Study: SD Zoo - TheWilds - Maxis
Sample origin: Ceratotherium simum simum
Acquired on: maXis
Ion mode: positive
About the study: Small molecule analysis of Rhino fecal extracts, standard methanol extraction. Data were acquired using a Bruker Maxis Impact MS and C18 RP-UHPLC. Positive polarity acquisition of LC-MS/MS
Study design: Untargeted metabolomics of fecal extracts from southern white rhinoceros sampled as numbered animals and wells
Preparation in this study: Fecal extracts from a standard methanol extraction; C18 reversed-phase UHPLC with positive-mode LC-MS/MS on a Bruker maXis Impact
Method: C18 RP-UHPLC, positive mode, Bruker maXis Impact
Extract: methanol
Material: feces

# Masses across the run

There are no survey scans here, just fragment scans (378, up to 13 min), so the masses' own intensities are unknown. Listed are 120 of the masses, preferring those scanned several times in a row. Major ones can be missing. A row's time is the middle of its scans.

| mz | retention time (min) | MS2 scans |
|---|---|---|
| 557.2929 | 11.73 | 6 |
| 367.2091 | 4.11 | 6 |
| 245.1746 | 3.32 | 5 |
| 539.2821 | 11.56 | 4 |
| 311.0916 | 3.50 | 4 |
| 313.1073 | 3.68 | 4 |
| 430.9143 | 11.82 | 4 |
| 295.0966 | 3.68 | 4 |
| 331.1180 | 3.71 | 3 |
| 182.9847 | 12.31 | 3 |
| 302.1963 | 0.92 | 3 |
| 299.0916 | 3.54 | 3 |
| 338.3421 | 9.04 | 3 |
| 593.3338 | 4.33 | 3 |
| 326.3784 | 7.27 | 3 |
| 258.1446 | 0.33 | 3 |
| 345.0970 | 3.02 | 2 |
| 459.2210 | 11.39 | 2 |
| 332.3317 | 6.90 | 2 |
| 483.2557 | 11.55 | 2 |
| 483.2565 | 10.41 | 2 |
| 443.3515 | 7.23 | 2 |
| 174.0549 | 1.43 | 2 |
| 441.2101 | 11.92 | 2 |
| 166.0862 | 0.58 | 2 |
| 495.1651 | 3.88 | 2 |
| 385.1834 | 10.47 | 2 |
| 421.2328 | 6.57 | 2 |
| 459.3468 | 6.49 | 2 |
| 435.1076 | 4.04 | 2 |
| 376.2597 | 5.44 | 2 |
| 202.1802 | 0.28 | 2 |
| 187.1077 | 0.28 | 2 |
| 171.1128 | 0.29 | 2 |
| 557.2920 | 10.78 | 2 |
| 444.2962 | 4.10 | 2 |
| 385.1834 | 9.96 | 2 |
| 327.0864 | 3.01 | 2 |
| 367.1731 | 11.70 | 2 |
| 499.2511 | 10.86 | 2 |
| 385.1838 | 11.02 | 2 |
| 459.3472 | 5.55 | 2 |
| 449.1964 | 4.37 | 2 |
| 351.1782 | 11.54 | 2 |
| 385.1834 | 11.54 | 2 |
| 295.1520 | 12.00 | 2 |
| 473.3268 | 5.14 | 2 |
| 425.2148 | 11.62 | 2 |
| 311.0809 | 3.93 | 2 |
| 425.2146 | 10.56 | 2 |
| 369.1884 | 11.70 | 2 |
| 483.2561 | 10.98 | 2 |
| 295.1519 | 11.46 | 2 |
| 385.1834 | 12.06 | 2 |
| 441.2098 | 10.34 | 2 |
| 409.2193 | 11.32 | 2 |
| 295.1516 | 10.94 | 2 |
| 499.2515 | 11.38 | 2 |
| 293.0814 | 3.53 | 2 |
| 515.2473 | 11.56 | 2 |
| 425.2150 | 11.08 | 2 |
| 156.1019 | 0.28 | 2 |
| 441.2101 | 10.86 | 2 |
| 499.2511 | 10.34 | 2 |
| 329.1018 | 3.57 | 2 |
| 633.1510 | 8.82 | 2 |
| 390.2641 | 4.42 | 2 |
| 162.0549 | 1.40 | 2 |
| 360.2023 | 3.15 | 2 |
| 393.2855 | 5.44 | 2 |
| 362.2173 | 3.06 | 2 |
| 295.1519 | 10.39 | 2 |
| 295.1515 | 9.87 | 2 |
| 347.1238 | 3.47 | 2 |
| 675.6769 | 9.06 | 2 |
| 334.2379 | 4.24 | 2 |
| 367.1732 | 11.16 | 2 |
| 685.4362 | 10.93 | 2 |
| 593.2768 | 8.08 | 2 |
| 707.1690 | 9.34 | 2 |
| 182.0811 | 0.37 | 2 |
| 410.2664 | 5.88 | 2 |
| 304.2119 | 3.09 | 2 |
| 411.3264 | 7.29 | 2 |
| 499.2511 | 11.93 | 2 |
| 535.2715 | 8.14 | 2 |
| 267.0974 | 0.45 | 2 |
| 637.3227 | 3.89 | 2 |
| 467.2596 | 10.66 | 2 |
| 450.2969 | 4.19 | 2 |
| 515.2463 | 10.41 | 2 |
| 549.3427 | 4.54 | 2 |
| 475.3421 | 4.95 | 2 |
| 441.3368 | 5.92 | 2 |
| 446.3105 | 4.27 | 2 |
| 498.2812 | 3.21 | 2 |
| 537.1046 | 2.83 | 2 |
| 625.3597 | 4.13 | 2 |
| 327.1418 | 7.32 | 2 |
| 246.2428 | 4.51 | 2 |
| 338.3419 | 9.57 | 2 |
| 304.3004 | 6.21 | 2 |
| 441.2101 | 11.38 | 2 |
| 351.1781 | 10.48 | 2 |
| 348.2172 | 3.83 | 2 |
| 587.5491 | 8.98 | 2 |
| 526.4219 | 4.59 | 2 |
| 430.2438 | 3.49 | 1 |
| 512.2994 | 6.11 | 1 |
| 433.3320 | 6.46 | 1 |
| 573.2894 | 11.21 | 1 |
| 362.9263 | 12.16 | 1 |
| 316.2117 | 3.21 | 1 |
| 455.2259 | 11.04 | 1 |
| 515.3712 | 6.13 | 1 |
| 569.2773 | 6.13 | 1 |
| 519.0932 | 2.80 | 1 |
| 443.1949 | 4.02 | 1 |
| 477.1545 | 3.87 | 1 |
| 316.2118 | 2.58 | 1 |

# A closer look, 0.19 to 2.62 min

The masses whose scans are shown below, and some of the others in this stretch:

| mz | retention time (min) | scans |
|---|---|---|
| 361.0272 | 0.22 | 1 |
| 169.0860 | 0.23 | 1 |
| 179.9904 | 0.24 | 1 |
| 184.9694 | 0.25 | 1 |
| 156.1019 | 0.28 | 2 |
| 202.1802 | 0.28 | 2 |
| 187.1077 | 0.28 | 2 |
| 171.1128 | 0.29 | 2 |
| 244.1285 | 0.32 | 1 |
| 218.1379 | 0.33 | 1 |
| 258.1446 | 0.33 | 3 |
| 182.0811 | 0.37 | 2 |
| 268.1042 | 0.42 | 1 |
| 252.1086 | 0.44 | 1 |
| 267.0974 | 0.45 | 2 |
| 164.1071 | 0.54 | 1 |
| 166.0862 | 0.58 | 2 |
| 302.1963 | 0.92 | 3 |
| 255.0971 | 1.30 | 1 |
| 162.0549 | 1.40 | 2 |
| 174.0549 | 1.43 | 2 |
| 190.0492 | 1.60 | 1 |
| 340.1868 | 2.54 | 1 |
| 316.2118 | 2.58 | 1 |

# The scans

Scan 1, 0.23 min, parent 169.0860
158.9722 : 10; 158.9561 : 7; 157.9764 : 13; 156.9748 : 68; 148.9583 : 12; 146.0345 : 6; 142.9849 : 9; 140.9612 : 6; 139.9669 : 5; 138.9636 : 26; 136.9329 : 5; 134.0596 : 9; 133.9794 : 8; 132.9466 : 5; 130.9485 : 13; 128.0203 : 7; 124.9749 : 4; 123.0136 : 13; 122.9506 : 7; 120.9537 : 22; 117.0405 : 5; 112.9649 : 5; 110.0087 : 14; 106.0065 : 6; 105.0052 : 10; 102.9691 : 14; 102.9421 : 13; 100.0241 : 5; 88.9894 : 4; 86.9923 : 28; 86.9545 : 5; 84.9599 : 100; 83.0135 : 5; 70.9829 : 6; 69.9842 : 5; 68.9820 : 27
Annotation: Best ion formula, uncertain: C9H13O3+. This scan alone may not settle the call. Some main peaks are unassigned, so the spectrum may be mixed.

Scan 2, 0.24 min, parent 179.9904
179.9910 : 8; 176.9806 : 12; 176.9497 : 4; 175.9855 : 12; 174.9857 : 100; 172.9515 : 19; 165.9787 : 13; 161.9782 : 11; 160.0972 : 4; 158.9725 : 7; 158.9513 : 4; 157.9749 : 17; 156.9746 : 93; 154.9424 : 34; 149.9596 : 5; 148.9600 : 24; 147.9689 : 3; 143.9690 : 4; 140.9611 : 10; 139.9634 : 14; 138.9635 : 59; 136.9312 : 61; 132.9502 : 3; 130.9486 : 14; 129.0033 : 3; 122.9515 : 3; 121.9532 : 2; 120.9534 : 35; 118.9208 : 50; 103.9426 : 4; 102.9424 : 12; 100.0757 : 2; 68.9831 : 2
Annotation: Likely inorganic or metal-containing ion.

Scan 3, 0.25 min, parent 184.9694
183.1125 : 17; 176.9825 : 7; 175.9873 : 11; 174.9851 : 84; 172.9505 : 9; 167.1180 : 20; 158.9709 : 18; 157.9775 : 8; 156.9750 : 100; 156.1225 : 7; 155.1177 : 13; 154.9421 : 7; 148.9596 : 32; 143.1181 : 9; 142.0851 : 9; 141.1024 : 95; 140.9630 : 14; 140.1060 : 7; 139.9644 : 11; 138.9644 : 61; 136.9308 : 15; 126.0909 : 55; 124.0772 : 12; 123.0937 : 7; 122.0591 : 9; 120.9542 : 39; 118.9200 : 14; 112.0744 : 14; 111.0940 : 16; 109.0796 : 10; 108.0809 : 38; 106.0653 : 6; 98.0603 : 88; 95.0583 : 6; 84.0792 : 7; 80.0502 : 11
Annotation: Likely inorganic or metal-containing ion. This scan alone may not settle the call.

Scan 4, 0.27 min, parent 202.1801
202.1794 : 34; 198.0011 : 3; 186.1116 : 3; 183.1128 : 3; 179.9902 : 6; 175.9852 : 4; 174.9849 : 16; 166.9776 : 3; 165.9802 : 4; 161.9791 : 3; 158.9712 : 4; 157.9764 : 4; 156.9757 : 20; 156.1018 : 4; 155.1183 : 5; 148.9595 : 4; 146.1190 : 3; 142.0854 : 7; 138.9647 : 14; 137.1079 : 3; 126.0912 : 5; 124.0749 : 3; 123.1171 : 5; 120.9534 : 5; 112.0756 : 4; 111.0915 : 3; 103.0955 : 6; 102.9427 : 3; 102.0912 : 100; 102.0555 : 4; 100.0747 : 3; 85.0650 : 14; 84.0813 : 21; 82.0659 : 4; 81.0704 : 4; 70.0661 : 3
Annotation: Tentatively 4-Hydroxy-1-(2-hydroxyethyl)-2,2,6,6-tetramethylpiperidine, CC1(C)CC(O)CC(C)(C)N1CCO (C11H23NO2, [M+H]+).
Ranked candidates for C11H23NO2 [M+H]+:
4-Hydroxy-1-(2-hydroxyethyl)-2,2,6,6-tetramethylpiperidine, CC1(C)CC(O)CC(C)(C)N1CCO: 0.51
1-(2-hydroxyethyl)-2,2,5,5-tetramethylpiperidin-4-ol, CC1(C)CN(CCO)C(C)(C)CC1O: 0.03
other: 0.46
Assigned peaks:
84.0813 C5H10N+
85.0650 C5H9O+
102.0555 C4H8NO2+
102.0912 C5H12NO+
123.1171 C9H15+
202.1794 C11H24NO2+ (precursor)

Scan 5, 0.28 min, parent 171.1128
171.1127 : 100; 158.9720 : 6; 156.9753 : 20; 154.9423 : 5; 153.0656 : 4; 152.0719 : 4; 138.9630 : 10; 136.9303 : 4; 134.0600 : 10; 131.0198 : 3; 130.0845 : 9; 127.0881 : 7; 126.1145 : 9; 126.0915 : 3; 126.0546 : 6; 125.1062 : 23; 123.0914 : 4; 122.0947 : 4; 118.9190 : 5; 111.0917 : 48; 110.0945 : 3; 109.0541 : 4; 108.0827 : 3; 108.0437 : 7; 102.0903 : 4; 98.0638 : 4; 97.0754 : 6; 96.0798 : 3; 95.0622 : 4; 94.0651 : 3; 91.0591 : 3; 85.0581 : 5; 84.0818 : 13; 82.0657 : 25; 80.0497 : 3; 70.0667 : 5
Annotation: C8H15N2O2+; most likely C8H14N2O2 as [M+H]+. No structure assigned.
Assigned peaks:
80.0497 C5H6N+
82.0657 C5H8N+
84.0818 C5H10N+
94.0651 C6H8N+
96.0798 C6H10N+
97.0754 C5H9N2+
102.0903 C5H12NO+
108.0437 C6H6NO+
111.0917 C6H11N2+
123.0914 C7H11N2+
125.1062 C7H13N2+
126.0546 C6H8NO2+
126.0915 C7H12NO+
171.1127 C8H15N2O2+ (precursor)

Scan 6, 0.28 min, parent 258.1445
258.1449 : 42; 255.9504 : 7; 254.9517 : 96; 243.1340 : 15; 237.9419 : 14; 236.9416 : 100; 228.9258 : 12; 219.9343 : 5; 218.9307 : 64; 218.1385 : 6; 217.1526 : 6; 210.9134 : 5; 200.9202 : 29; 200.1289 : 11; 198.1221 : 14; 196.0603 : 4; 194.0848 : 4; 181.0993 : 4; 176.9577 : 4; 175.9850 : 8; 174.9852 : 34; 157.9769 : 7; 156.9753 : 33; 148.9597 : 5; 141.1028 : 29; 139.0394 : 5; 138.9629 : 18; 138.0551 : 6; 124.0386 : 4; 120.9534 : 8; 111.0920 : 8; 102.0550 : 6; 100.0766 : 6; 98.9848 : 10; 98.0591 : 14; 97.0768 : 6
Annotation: Best ion formula, uncertain: C11H20N3O4+. This scan alone may not settle the call. Some main peaks are unassigned, so the spectrum may be mixed.

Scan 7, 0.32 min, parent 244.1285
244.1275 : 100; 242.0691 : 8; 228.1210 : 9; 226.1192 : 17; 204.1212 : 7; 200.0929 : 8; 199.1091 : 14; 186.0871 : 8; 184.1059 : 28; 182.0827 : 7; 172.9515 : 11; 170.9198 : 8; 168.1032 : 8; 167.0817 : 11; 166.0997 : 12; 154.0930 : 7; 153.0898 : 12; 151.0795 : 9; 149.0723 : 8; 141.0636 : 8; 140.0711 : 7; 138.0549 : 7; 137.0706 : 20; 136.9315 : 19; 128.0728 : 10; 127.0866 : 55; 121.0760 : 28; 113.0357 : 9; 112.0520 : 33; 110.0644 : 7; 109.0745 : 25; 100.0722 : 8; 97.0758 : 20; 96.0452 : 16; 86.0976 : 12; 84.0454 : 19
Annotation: Precursor loses C2H4O2 to 184.1059. Candidate ion formulas, none certain: C10H18N3O4+, score 0.71. If right, neutral C10H17N3O4, [M+H]+. If C10H18N3O4+: peaks explained: 226.1192 C10H16N3O3+, 204.1212 C9H18NO4+, 200.0929 C9H14NO4+, 199.1091 C9H15N2O3+, 186.0871 C7H12N3O3+, 168.1032 C9H14NO2+, 167.0817 C8H11N2O2+, 140.0711 C7H10NO2+, 138.0549 C7H8NO2+, 137.0706 C7H9N2O+, 127.0866 C6H11N2O+, 121.0760 C7H9N2+, 113.0357 C4H5N2O2+, 97.0758 C5H9N2+, 96.0452 C5H6NO+, 86.0976 C5H12N+, 84.0454 C4H6NO+. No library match.

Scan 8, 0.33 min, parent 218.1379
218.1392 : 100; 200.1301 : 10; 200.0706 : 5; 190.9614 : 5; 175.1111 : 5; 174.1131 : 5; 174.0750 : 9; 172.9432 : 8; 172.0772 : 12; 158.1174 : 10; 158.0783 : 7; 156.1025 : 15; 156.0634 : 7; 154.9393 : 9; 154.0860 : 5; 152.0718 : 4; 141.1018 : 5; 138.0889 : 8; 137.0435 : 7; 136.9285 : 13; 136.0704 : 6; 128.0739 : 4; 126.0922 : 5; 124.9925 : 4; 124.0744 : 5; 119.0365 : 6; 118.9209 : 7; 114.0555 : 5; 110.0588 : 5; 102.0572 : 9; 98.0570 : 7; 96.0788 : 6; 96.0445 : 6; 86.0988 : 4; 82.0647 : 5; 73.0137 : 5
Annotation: Best ion formula, uncertain: C10H20NO4+.

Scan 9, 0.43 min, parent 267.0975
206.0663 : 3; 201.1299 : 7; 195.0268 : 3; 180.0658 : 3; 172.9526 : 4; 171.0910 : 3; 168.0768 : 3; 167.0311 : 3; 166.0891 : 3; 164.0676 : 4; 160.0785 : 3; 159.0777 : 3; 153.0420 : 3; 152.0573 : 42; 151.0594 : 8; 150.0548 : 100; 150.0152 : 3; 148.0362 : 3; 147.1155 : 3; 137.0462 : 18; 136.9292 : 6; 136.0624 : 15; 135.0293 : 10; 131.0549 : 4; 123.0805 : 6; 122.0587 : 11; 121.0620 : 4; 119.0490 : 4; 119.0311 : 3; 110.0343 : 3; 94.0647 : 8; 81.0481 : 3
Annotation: Best ion formula, uncertain: C12H15N2O5+. This scan alone may not settle the call.
Assigned peaks:
94.0647 C6H8N+
119.0490 C8H7O+
122.0587 C7H8NO+
123.0805 C8H11O+
135.0293 C4H7O5+
150.0548 C8H8NO2+

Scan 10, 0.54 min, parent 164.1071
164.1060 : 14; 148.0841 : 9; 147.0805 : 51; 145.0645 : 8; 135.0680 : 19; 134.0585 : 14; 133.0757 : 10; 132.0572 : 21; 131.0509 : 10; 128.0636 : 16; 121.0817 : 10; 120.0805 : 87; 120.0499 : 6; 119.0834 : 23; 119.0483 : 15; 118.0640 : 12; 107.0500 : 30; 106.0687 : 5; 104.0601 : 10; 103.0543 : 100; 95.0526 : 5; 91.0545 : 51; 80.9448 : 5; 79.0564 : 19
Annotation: C10H14NO+; most likely C10H13NO as [M+H]+. No structure assigned.
Assigned peaks:
91.0545 C7H7+
103.0543 C8H7+
107.0500 C7H7O+
118.0640 C8H8N+
119.0483 C8H7O+
120.0805 C8H10N+
147.0805 C10H11O+
164.1060 C10H14NO+ (precursor)

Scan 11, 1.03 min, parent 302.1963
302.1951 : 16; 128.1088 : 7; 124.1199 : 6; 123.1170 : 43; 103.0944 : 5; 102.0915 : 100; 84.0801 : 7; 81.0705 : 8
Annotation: Tentatively CC1(C)CC(OC(=O)CCC(=O)O)CC(C)(C)N1CCO (C15H27NO5, [M+H]+).
Ranked candidates for C15H27NO5 [M+H]+:
CC1(C)CC(OC(=O)CCC(=O)O)CC(C)(C)N1CCO: 0.66
CC1(C)CC(O)CC(C)(C)N1CCOC(=O)CCC(=O)O: 0.05
CCON1C(C)(C)CC(OC(=O)CCC(=O)O)CC1(C)C: 0.04
CC(O)N1C(C)(C)CC(OC(=O)CCC(=O)O)CC1(C)C: 0.03
other: 0.22
Assigned peaks:
81.0705 C6H9+
84.0801 C5H10N+
102.0915 C5H12NO+
123.1170 C9H15+
302.1951 C15H28NO5+ (precursor)

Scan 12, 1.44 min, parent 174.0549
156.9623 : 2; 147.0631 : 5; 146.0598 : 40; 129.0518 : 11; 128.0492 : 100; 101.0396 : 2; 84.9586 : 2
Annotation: Tentatively 2-quinolinecarboxylic acid, O=C(O)c1ccc2ccccc2n1 (C10H7NO2, [M+H]+).
Ranked candidates for C10H7NO2 [M+H]+:
2-quinolinecarboxylic acid, O=C(O)c1ccc2ccccc2n1: 0.64
other: 0.36
Assigned peaks:
128.0492 C9H6N+
146.0598 C9H8NO+

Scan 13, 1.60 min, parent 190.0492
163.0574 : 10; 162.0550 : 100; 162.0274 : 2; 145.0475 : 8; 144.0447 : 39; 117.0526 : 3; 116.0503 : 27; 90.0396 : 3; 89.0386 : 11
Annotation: [M+H]+ of C10H7NO3; a weak lead is Kynurenic acid, O=C(O)c1cc(=O)c2ccccc2[nH]1 or something close to it. Likely class: Quinolines and derivatives.
Ranked candidates for C10H7NO3 [M+H]+:
Kynurenic acid, O=C(O)c1cc(=O)c2ccccc2[nH]1: 0.46
8-hydroxy-2-quinolinecarboxylic acid, O=C(O)c1ccc2cccc(O)c2n1: 0.05
other: 0.49
Assigned peaks:
89.0386 C7H5+
116.0503 C8H6N+
144.0447 C9H6NO+
162.0550 C9H8NO2+

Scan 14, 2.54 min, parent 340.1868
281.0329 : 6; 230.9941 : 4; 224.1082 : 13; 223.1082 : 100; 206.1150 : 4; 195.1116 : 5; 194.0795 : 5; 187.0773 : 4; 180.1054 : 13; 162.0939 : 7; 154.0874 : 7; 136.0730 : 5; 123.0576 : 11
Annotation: By mass alone: 154.0874 C8H12NO2+. Candidate ion formulas, none certain: C16H26N3O5+, score 0.19. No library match.

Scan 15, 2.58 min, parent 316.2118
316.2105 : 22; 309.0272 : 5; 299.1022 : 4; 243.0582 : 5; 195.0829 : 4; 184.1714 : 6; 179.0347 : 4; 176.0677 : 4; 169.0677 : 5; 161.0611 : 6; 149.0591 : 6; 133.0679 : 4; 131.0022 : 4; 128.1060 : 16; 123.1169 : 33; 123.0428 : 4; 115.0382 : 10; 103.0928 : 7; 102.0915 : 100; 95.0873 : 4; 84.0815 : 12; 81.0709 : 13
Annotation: C16H30NO5+; most likely C16H29NO5 as [M+H]+. No structure assigned. Likely class: Fatty Acyls.
Ranked candidates for C16H29NO5 [M+H]+:
COC(=O)CCC(=O)OCCN1C(C)(C)CC(O)CC1(C)C: 0.11
CC1(C)CC(OC(=O)CCCC(=O)O)CC(C)(C)N1CCO (in silico): 0.03
COC(=O)CCC(=O)OC1CC(C)(C)N(CCO)C(C)(C)C1 (in silico): 0.03
other: 0.83
Assigned peaks:
81.0709 C6H9+
84.0815 C5H10N+
102.0915 C5H12NO+
115.0382 C5H7O3+
123.1169 C9H15+
128.1060 C7H14NO+
149.0591 C9H9O2+
316.2105 C16H30NO5+ (precursor)

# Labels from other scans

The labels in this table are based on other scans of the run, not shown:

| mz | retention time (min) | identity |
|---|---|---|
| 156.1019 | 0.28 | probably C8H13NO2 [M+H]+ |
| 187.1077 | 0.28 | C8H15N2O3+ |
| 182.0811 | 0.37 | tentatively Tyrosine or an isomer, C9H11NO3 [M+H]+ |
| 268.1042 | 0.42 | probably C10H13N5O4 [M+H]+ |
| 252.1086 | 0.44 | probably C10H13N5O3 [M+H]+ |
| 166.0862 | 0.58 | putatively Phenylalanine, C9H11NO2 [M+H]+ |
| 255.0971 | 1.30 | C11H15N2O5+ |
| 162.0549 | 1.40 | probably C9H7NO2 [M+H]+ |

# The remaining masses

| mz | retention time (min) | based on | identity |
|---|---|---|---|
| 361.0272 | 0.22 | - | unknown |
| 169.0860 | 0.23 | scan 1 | tentatively C9H13O3+ (the spectrum may be mixed) |
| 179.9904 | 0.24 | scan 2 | probably an inorganic or metal-containing ion |
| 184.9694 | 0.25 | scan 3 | probably an inorganic or metal-containing ion |
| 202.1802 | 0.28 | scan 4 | tentatively 4-Hydroxy-1-(2-hydroxyethyl)-2,2,6,6-tetramethylpiperidine, C11H23NO2 [M+H]+, usually a lab contaminant |
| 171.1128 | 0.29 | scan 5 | probably C8H14N2O2 [M+H]+ |
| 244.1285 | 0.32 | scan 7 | unknown |
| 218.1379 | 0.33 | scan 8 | tentatively C10H20NO4+ |
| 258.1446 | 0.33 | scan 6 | tentatively C11H20N3O4+ (the spectrum may be mixed) |
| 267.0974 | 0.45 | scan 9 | tentatively C12H15N2O5+ |
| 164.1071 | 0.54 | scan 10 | probably C10H13NO [M+H]+ |
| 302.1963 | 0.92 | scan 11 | tentatively CC1(C)CC(OC(=O)CCC(=O)O)CC(C)(C)N1CCO, C15H27NO5 [M+H]+, usually a lab contaminant |
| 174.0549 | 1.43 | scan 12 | tentatively 2-quinolinecarboxylic acid, C10H7NO2 [M+H]+ |
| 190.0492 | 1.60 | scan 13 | tentatively Kynurenic acid or an isomer, C10H7NO3 [M+H]+ |
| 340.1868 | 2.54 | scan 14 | unknown |
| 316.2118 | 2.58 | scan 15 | probably C16H29NO5 [M+H]+ |